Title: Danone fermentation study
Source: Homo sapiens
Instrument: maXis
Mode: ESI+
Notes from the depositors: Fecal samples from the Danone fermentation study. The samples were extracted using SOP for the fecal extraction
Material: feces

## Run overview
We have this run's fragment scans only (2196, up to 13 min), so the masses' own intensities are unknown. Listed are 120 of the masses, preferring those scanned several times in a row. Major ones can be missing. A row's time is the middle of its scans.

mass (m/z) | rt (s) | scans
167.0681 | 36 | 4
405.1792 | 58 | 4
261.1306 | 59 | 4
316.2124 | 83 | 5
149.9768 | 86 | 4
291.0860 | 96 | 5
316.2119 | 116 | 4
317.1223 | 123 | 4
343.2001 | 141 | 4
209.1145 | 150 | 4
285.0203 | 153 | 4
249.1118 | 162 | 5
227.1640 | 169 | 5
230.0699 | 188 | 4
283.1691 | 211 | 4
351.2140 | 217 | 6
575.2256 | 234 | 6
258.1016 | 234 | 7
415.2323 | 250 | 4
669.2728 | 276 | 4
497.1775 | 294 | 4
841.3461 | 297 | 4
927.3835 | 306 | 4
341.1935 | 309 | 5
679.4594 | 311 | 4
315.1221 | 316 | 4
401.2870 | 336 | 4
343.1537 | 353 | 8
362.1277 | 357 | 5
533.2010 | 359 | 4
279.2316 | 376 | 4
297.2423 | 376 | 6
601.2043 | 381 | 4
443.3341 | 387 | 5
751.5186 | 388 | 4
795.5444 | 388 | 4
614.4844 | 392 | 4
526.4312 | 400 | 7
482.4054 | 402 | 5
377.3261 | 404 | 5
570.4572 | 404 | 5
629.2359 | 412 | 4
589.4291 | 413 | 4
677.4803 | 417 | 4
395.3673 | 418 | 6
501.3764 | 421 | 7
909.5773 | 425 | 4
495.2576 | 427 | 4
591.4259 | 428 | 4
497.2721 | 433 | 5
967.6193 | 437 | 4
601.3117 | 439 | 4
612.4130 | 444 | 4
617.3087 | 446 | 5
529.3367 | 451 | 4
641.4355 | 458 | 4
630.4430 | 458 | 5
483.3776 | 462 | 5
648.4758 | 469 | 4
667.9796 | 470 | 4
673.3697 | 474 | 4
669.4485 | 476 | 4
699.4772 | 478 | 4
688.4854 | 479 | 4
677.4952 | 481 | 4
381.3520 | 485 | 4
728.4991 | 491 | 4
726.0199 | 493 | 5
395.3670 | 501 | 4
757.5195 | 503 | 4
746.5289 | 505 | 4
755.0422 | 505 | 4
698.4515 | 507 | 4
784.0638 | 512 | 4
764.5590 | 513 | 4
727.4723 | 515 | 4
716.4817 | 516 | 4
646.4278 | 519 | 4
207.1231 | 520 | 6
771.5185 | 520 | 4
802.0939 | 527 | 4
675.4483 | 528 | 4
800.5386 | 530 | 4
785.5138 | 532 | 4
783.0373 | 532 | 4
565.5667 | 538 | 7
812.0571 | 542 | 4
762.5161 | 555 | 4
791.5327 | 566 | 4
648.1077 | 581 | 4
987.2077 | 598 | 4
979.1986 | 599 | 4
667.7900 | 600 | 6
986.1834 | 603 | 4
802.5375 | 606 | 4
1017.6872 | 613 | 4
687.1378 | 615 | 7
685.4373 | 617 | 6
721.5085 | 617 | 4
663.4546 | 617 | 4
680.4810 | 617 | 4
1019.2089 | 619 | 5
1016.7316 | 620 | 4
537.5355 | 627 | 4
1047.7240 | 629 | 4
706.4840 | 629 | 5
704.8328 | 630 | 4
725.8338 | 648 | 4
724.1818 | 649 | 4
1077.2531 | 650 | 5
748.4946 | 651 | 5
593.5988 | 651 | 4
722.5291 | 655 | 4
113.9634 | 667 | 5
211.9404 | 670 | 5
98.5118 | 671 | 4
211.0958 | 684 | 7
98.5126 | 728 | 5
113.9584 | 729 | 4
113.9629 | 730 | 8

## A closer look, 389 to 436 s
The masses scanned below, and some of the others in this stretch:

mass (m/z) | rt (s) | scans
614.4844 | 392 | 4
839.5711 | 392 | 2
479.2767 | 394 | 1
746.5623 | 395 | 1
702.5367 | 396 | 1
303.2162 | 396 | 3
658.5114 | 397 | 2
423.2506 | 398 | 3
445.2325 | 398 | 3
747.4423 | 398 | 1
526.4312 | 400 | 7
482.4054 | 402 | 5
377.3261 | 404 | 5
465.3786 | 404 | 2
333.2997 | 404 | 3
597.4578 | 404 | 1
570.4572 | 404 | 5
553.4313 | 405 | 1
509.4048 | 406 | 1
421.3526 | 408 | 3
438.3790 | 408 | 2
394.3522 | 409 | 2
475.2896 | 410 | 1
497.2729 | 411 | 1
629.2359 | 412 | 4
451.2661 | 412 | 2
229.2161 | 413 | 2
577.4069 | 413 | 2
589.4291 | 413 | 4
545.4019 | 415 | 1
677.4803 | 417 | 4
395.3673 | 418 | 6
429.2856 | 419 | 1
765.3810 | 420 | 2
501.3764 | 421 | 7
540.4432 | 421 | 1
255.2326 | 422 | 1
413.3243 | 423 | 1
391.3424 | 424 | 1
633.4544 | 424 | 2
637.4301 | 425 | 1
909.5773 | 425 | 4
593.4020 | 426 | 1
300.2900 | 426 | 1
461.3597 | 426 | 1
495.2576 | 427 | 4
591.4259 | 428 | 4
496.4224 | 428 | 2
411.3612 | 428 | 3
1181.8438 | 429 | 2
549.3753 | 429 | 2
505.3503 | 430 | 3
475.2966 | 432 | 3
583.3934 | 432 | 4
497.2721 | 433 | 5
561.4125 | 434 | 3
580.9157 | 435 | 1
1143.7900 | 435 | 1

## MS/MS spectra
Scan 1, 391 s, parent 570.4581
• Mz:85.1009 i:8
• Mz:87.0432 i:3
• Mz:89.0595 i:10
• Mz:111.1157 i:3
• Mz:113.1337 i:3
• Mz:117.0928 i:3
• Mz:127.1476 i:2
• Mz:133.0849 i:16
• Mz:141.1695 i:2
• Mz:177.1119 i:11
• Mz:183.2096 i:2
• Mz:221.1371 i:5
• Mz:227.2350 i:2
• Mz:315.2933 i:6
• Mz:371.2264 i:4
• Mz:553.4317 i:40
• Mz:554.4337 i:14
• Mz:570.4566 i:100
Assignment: Likely formula C29H60O9 ([M+NH4]+, ion C29H64NO9+). Likely class: Organooxygen compounds.
Annotated peaks: 570.4566: C29H64NO9+ precursor; 553.4317: C29H61O9+ (loss of NH3); 371.2264: C16H35O9+; 221.1371: C10H21O5+; 183.2096: C13H27+; 177.1119: C8H17O4+; 133.0849: C6H13O3+; 127.1476: C9H19+; 111.1157: C8H15+; 89.0595: C4H9O2+; 87.0432: C4H7O2+; 85.1009: C6H13+
Structure candidates for C29H60O9 [M+NH4]+, most likely first: CCCCCCCCCCCCCOCCOCCOCCOCCOCCOCCOCCOCCO: 0.33; CC(C)CCCCCCCCCCOCCOCCOCCOCCOCCOCCOCCOCCO: 0.07; something else: 0.60

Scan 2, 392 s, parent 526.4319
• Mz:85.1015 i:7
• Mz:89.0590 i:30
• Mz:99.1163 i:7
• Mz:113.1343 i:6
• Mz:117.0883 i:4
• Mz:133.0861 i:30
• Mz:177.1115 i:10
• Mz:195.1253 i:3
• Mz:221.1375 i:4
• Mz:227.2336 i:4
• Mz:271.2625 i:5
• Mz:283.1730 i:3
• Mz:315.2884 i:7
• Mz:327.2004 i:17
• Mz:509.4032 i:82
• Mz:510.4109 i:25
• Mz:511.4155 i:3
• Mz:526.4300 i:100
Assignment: Likely formula C27H56O8 ([M+NH4]+, ion C27H60NO8+). Likely class: Organooxygen compounds.
Annotated peaks: 526.4300: C27H60NO8+ precursor; 509.4032: C27H57O8+ (loss of NH3); 327.2004: C14H31O8+; 271.2625: C17H35O2+; 99.1163: C7H15+; 85.1015: C6H13+
Structure candidates for C27H56O8 [M+NH4]+, most likely first: CCCCCCCCCCCCCOCCOCCOCCOCCOCCOCCOCCO: 0.23; CC(C)CCCCCCCCCCOCCOCCOCCOCCOCCOCCOCCO: 0.16; something else: 0.61

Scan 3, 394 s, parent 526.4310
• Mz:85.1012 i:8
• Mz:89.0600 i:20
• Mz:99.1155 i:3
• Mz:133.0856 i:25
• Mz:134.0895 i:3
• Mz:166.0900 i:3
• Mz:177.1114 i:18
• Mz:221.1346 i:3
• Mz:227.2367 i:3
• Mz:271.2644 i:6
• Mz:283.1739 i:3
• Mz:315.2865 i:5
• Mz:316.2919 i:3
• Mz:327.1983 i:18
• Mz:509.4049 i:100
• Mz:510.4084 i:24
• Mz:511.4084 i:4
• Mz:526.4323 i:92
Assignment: Likely formula C27H56O8 ([M+NH4]+, ion C27H60NO8+).
Annotated peaks: 526.4323: C27H60NO8+ precursor; 509.4049: C27H57O8+ (loss of NH3); 85.1012: C6H13+
Structure candidates for C27H56O8 [M+NH4]+, most likely first: CCCCCCCCCCCCCOCCOCCOCCOCCOCCOCCOCCO: 0.23; CC(C)CCCCCCCCCCOCCOCCOCCOCCOCCOCCOCCO: 0.16; something else: 0.61

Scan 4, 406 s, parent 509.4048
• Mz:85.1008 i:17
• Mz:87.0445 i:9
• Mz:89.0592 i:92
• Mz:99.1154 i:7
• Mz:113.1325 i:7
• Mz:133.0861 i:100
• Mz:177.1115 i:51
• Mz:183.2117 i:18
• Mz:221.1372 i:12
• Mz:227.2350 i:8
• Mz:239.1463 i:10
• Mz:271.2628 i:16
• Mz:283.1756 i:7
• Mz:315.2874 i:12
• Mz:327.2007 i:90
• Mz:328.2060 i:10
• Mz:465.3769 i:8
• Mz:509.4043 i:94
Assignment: Likely formula C27H56O8 ([M+H]+, ion C27H57O8+).
Annotated peaks: 509.4043: C27H57O8+ precursor; 465.3769: C25H53O7+ (loss of C2H4O); 327.2007: C14H31O8+; 315.2874: C19H39O3+; 283.1756: C12H27O7+; 271.2628: C17H35O2+; 113.1325: C8H17+; 87.0445: C4H7O2+; 85.1008: C6H13+
Structure candidates for C27H56O8 [M+H]+, most likely first: CCCCCCCCCCCCCOCCOCCOCCOCCOCCOCCOCCO: 0.27; CC(C)CCCCCCCCCCOCCOCCOCCOCCOCCOCCOCCO: 0.11; something else: 0.62

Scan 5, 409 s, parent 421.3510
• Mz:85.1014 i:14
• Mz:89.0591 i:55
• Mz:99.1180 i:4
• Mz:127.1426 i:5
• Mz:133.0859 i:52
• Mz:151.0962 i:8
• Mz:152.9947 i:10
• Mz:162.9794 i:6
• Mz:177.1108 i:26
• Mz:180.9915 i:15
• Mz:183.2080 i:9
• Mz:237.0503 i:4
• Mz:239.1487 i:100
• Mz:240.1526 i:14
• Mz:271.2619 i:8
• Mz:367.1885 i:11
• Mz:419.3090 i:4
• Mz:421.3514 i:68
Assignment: Fragments with one fitting formula: 133.0859 C6H13O3+, 89.0591 C4H9O2+, 85.1014 C6H13+. Formula candidates: C23H49O6+ 0.37. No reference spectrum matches.

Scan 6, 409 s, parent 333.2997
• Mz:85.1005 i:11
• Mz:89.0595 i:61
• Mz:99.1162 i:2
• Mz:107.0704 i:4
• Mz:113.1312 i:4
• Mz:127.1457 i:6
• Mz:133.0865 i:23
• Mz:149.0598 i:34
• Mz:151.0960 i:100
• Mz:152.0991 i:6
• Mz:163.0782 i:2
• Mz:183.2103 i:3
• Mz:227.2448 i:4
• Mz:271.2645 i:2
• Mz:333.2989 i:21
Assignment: [M+H]+ of C19H40O4; a weak lead is 2-[2-(2-tridecoxyethoxy)ethoxy]ethanol, CCCCCCCCCCCCCOCCOCCOCCO or something close to it. Likely class: Organooxygen compounds.
Annotated peaks: 333.2989: C19H41O4+ precursor; 151.0960: C6H15O4+; 85.1005: C6H13+
Structure candidates for C19H40O4 [M+H]+, most likely first: 2-[2-(2-tridecoxyethoxy)ethoxy]ethanol, CCCCCCCCCCCCCOCCOCCOCCO: 0.41; something else: 0.59

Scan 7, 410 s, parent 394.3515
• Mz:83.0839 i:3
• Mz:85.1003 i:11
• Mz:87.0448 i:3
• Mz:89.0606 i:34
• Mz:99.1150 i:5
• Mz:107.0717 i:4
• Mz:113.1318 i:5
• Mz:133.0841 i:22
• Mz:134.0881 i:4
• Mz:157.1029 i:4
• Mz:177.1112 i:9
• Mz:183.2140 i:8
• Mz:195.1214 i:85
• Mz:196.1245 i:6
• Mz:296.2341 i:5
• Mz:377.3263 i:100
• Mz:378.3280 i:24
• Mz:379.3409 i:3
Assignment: Likely formula C21H44O5 ([M+NH4]+, ion C21H48NO5+). A better scan would help confirm this.
Annotated peaks: 377.3263: C21H45O5+ (loss of NH3); 195.1214: C8H19O5+; 113.1318: C8H17+; 85.1003: C6H13+
Structure candidates for C21H44O5 [M+NH4]+, most likely first: 2-[2-[2-(2-tridecoxyethoxy)ethoxy]ethoxy]ethanol, CCCCCCCCCCCCCOCCOCCOCCOCCO: 0.21; 2-[2-[2-[2-(11-methyldodecoxy)ethoxy]ethoxy]ethoxy]ethanol, CC(C)CCCCCCCCCCOCCOCCOCCOCCO: 0.09; CCCCCCCCCC(C)CCOCCOCCOCCOCCO (in silico): 0.03; something else: 0.67

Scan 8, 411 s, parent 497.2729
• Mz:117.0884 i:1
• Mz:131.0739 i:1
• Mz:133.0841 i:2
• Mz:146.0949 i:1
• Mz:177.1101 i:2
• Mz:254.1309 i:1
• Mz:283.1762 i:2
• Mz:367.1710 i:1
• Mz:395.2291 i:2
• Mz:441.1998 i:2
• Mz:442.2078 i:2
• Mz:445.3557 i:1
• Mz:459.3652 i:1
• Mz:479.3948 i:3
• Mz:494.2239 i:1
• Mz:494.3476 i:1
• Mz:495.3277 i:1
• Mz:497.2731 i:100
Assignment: The ion is C24H42NaO9+. This ion alone may not settle the call.

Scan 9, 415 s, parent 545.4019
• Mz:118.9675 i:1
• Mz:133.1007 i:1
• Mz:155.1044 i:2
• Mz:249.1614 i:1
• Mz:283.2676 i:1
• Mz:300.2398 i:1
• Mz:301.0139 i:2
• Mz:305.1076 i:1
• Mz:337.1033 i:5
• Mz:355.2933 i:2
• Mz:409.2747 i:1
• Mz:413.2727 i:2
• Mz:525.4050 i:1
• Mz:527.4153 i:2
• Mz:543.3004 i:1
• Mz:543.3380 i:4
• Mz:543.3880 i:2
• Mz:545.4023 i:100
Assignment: Ion formula probably C28H58NaO8+. This ion alone may not settle the call.

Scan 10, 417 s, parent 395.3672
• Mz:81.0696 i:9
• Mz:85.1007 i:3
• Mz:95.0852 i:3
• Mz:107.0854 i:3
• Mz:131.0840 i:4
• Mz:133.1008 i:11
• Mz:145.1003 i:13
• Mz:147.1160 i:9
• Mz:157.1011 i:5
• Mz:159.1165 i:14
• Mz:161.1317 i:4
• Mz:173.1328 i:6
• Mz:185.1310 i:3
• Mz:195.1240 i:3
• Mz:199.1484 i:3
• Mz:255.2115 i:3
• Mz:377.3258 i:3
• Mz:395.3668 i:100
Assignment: Ion formula probably C29H47+.
Annotated peaks: 395.3668: C29H47+ precursor; 255.2115: C19H27+; 199.1484: C15H19+; 173.1328: C13H17+; 161.1317: C12H17+; 159.1165: C12H15+; 157.1011: C12H13+; 147.1160: C11H15+; 145.1003: C11H13+; 133.1008: C10H13+; 107.0854: C8H11+; 95.0852: C7H11+; 85.1007: C6H13+; 81.0696: C6H9+
Structure candidates, most likely first: Ikshusterol, CCC(CCC(C)C1CCC2C3C(O)C=C4CC(O)CCC4(C)C3CCC12C)C(C)C as [M+H-2H2O]+: 0.19; Stigmast-4-ene-3,6-diol, CCC(CCC(C)C1CCC2C3CC(O)C4=CC(O)CCC4(C)C3CCC12C)C(C)C as [M+H-2H2O]+: 0.04; CCC(CCC(C)C1CCC2C3C=CC4=CC=CCC4(C)C3CCC12C)C(C)C as [M+H]+: 0.04; something else: 0.73

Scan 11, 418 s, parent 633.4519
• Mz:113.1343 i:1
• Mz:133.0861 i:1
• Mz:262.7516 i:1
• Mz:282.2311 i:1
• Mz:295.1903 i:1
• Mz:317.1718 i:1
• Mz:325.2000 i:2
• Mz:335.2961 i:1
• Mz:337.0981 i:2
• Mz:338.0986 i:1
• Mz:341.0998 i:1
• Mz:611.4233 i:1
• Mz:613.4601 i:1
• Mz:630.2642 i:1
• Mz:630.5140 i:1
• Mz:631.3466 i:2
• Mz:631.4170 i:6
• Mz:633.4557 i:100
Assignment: Ion formula probably C32H66NaO10+. This ion alone may not settle the call.

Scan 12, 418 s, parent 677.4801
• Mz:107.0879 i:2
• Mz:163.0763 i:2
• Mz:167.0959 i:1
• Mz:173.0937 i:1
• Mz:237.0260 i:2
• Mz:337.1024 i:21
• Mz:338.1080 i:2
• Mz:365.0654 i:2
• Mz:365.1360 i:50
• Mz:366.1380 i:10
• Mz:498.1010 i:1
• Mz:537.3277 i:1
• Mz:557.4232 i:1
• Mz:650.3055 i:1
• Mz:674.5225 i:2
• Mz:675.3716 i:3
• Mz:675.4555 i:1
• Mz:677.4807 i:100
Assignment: Ion formula probably C34H70NaO11+. This ion alone may not settle the call.

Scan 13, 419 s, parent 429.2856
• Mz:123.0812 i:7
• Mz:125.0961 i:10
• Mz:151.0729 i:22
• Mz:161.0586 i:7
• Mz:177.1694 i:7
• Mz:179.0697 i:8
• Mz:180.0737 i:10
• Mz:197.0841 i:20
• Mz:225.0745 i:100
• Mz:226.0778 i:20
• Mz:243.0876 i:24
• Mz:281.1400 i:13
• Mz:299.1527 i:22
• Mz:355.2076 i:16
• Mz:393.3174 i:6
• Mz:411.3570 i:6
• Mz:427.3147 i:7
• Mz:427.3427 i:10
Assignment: The ion is C23H41O7+. A better scan would help confirm this.

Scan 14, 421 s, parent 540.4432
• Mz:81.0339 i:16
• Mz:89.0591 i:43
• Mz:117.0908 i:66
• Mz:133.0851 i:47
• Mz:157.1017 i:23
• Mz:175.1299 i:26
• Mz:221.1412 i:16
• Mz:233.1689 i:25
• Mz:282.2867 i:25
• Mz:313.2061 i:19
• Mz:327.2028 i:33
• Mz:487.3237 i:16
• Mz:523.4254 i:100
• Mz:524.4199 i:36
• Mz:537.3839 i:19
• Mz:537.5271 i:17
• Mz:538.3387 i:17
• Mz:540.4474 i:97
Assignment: Ion formula probably C28H62NO8+. A better scan would help confirm this.

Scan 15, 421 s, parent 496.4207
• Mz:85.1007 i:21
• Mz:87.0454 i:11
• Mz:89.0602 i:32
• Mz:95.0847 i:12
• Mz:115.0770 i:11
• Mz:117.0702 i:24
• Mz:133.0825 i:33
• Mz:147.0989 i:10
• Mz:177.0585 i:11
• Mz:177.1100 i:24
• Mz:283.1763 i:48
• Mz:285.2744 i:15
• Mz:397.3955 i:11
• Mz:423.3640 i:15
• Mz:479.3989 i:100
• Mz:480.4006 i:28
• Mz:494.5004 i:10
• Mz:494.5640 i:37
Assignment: Fragments with one fitting formula: 117.0702 C9H9+, 95.0847 C7H11+, 89.0602 C4H9O2+, 85.1007 C6H13+. No formula scored well. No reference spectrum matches.

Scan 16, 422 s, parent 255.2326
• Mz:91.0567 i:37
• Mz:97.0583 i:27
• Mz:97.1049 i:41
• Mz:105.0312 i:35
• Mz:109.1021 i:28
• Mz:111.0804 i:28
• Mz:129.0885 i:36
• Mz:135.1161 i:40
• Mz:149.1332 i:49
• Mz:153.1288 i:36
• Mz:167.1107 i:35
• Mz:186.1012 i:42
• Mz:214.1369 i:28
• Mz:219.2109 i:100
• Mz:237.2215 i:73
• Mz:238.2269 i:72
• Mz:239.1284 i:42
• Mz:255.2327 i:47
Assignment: The ion is C16H31O2+.

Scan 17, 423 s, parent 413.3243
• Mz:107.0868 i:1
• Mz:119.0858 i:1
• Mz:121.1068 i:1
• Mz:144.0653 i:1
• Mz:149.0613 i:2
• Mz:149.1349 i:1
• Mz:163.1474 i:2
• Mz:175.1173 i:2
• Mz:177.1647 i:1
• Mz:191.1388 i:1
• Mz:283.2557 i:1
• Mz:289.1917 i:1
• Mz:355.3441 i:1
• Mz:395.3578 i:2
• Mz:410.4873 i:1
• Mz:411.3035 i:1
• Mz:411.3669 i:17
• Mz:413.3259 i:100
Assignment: Ion formula probably C22H46NaO5+. This ion alone may not settle the call.

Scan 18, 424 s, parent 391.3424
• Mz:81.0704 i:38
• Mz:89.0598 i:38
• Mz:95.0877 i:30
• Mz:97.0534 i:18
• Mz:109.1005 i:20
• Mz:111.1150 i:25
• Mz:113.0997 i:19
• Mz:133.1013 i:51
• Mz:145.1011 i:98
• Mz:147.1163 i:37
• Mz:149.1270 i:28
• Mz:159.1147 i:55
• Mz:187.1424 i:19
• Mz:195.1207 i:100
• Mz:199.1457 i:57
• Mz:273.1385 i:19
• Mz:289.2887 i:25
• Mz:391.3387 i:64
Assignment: Ion formula probably C22H47O5+. This ion alone may not settle the call. Some main peaks are unassigned, so the spectrum may be mixed.

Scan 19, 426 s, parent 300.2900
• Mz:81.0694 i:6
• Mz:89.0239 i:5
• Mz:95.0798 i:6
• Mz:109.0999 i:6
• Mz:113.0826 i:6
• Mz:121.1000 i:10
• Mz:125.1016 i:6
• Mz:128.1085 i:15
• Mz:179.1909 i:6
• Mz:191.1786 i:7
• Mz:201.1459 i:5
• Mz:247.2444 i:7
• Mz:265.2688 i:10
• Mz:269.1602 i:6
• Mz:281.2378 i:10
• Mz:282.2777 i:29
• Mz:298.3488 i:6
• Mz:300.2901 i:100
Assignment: The ion is C18H38NO2+.

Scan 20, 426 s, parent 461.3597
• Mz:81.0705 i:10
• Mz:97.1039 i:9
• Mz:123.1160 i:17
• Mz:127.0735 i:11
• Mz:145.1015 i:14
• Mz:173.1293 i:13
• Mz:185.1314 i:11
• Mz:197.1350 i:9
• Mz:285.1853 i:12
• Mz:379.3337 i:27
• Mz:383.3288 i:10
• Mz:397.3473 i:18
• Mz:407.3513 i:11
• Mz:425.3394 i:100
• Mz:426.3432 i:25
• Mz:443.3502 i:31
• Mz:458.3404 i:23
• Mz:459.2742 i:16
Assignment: The ion is C29H49O4+. A better scan would help confirm this.
Annotated peaks: 443.3502: C29H47O3+ (loss of H2O); 425.3394: C29H45O2+ (loss of 2 H2O); 407.3513: C26H47O3+ (loss of C3H2O); 397.3473: C28H45O+ (loss of CH2O2 + H2O); 383.3288: C27H43O+ (loss of C2H6O3); 379.3337: C28H43+; 185.1314: C14H17+; 145.1015: C11H13+; 123.1160: C9H15+; 81.0705: C6H9+

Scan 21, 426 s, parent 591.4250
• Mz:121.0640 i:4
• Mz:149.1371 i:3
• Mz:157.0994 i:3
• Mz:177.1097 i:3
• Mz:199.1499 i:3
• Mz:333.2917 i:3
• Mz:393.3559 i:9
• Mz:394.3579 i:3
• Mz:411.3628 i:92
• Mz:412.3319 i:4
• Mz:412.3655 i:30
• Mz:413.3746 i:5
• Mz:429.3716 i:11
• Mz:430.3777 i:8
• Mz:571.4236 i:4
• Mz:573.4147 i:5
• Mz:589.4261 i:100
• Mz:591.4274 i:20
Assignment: Likely formula C35H58O7 ([M+H]+, ion C35H59O7+).

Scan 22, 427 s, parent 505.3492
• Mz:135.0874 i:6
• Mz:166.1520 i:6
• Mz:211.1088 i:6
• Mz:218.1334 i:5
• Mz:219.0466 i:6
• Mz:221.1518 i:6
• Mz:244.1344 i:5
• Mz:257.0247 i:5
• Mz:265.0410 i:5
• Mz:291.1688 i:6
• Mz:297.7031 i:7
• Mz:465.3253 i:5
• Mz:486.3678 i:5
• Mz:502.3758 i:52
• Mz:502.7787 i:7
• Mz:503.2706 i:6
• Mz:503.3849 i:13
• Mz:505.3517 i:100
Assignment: Ion formula probably C30H49O6+. A better scan would help confirm this.

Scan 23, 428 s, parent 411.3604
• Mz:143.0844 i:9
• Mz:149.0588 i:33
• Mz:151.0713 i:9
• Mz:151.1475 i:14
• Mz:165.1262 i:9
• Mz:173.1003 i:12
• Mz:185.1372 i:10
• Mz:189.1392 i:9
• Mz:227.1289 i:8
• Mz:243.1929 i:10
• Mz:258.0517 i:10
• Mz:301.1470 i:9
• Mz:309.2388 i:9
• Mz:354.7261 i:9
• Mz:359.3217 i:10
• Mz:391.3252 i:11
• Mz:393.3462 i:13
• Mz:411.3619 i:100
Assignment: Ion formula probably C29H47O+. A better scan would help confirm this.

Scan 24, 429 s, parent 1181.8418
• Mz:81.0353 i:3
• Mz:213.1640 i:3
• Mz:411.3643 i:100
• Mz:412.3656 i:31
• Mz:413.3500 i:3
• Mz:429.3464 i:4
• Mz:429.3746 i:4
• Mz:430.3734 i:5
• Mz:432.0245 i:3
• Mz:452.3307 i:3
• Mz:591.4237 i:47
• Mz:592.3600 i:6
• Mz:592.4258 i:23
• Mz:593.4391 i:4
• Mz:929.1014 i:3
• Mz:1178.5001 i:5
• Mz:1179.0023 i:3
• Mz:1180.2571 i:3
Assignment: Comes out with scan 21, and together they fit one molecule, C35H58O7, as [M+H]+ there and [2M+H]+ here. That would make the ion C70H117O14+.

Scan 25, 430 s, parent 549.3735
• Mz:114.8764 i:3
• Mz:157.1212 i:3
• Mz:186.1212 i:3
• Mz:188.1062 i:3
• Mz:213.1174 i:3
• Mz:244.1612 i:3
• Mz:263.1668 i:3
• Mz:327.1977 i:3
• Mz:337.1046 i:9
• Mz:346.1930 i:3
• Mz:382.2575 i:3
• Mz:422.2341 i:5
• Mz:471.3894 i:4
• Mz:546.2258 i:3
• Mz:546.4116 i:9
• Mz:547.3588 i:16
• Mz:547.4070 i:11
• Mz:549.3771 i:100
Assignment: No formula scored well. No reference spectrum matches.

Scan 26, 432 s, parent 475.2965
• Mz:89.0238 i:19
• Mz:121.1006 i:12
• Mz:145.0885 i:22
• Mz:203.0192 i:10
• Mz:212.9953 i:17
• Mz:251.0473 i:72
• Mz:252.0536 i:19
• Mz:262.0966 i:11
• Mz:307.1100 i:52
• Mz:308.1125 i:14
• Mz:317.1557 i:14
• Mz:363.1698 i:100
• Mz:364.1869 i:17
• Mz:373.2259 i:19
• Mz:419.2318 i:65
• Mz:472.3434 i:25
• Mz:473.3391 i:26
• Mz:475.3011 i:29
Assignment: Ion formula probably C28H44O4P+. Likely class: Organic phosphoric acids and derivatives.
Annotated peaks: 475.3011: C28H44O4P+ precursor; 419.2318: C24H36O4P+ (loss of C4H8); 363.1698: C20H28O4P+; 307.1100: C16H20O4P+; 121.1006: C9H13+
Structure candidates for C28H43O4P [M+H]+, most likely first: CC(C)(C)CC(C)(C)c1ccc(OP(=O)(O)Oc2ccc(C(C)(C)CC(C)(C)C)cc2)cc1: 0.18; bis(2,4-ditert-butylphenyl) hydrogen phosphate, CC(C)(C)c1ccc(OP(=O)(O)Oc2ccc(C(C)(C)C)cc2C(C)(C)C)c(C(C)(C)C)c1: 0.06; bis(4-tert-butylphenyl) 2-ethylhexyl phosphate, CCCCC(CC)COP(=O)(Oc1ccc(C(C)(C)C)cc1)Oc1ccc(C(C)(C)C)cc1: 0.04; something else: 0.72

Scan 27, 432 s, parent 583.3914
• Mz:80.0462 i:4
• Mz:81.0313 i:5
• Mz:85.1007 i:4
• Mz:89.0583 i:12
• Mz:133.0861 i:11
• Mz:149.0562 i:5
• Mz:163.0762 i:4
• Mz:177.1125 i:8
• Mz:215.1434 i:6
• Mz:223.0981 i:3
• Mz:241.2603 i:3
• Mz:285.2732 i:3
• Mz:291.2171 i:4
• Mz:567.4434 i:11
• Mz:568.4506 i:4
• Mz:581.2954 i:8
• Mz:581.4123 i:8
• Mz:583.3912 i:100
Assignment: Fragments with one fitting formula: 133.0861 C6H13O3+, 85.1007 C6H13+. No formula scored well. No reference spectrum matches.

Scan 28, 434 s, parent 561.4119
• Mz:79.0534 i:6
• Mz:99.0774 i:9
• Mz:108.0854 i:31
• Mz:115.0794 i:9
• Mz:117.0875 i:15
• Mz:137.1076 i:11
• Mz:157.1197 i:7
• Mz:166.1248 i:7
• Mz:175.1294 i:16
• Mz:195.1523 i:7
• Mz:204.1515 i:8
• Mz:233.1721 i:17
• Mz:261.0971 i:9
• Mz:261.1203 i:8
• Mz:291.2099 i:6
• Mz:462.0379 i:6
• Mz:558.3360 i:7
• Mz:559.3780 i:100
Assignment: Ion formula probably C34H57O6+. A better scan would help confirm this. Some main peaks are unassigned, so the spectrum may be mixed.

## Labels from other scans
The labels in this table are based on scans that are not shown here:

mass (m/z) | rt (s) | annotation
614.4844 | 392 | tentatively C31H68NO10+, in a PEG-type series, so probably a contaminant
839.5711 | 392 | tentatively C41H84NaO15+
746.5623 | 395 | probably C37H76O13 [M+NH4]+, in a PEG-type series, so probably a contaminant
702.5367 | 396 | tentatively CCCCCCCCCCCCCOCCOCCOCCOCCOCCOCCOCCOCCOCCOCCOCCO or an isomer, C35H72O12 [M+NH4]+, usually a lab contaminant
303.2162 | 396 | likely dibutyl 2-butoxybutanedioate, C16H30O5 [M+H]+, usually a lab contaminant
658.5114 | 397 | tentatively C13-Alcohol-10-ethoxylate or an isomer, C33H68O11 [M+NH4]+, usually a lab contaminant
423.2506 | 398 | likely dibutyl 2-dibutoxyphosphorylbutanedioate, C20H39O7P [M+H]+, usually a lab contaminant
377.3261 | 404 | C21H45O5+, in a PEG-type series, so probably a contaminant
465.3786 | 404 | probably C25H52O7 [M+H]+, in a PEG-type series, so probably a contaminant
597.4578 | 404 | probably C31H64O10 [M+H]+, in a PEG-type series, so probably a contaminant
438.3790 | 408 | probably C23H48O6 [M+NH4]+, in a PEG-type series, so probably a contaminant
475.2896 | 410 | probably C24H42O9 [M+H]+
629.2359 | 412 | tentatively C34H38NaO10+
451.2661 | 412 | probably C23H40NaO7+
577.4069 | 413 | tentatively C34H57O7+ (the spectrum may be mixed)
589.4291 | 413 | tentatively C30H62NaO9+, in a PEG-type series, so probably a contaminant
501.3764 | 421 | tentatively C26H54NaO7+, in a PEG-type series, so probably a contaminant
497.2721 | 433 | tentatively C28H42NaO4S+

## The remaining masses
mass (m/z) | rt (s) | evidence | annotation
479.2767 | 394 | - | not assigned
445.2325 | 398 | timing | probably [M+Na]+ of the molecule that gives 423.2506 (likely dibutyl 2-dibutoxyphosphorylbutanedioate), usually a lab contaminant
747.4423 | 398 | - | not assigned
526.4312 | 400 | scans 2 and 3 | probably C27H56O8 [M+NH4]+, in a PEG-type series, so probably a contaminant
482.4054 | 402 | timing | probably [M+NH4]+ of the molecule that gives 465.3786 (C25H52O7), in a PEG-type series, so probably a contaminant
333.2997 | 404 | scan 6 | tentatively 2-[2-(2-tridecoxyethoxy)ethoxy]ethanol or an isomer, C19H40O4 [M+H]+, usually a lab contaminant
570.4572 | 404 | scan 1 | probably C29H60O9 [M+NH4]+, in a PEG-type series, so probably a contaminant
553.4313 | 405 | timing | probably [M+H]+ of the molecule that gives 570.4572 (C29H60O9), in a PEG-type series, so probably a contaminant
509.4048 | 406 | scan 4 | probably C27H56O8 [M+H]+, in a PEG-type series, so probably a contaminant
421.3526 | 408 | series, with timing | probably [M+H]+ of the molecule that gives 438.3790 (C23H48O6), in a PEG-type series, so probably a contaminant
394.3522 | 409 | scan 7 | probably C21H44O5 [M+NH4]+, in a PEG-type series, so probably a contaminant
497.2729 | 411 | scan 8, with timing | probably [M+Na]+ of the molecule that gives 475.2896 (C24H42O9)
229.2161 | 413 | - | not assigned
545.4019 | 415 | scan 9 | tentatively C28H58NaO8+, in a PEG-type series, so probably a contaminant
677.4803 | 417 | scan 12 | tentatively C34H70NaO11+, in a PEG-type series, so probably a contaminant
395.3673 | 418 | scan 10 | tentatively C29H47+
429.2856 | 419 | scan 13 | probably C23H41O7+
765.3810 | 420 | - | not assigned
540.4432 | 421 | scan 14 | tentatively C28H62NO8+
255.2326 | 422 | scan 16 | probably C16H31O2+
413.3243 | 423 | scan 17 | tentatively C22H46NaO5+
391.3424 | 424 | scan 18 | tentatively C22H47O5+ (the spectrum may be mixed)
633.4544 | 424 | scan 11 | tentatively C32H66NaO10+, in a PEG-type series, so probably a contaminant
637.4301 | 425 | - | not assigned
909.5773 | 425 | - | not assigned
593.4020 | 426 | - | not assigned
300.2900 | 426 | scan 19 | probably C18H38NO2+
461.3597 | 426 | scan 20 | probably C29H49O4+
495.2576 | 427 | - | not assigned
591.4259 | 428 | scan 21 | probably C35H58O7 [M+H]+
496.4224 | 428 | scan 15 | not assigned
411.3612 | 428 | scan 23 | tentatively C29H47O+
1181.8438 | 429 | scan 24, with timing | probably [2M+H]+ of the molecule that gives 591.4259 (C35H58O7)
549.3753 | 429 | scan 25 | not assigned
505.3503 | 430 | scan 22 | tentatively C30H49O6+
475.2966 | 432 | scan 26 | tentatively C28H44O4P+
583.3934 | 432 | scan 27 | not assigned
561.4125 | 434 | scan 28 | tentatively C34H57O6+ (the spectrum may be mixed)
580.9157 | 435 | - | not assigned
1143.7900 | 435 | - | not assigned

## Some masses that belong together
- At 398 s, 2 masses probably come from one molecule, likely dibutyl 2-dibutoxyphosphorylbutanedioate (C20H39O7P), usually a lab contaminant: 423.2506 [M+H]+ and 445.2325 [M+Na]+.
- At 404 s, 2 masses probably come from one molecule, C25H52O7, in a PEG-type series, so probably a contaminant: 465.3786 [M+H]+ and 482.4054 [M+NH4]+.
- At 404 s, 2 masses probably come from one molecule, C29H60O9, in a PEG-type series, so probably a contaminant: 570.4572 [M+NH4]+ and 553.4313 [M+H]+.
- At 408 s, 2 masses probably come from one molecule, C23H48O6, in a PEG-type series, so probably a contaminant: 438.3790 [M+NH4]+ and 421.3526 [M+H]+.
- At 410 s, 2 masses probably come from one molecule, C24H42O9: 475.2896 [M+H]+ and 497.2729 [M+Na]+.
- At 428 s, 2 masses probably come from one molecule, C35H58O7: 591.4259 [M+H]+ and 1181.8438 [2M+H]+.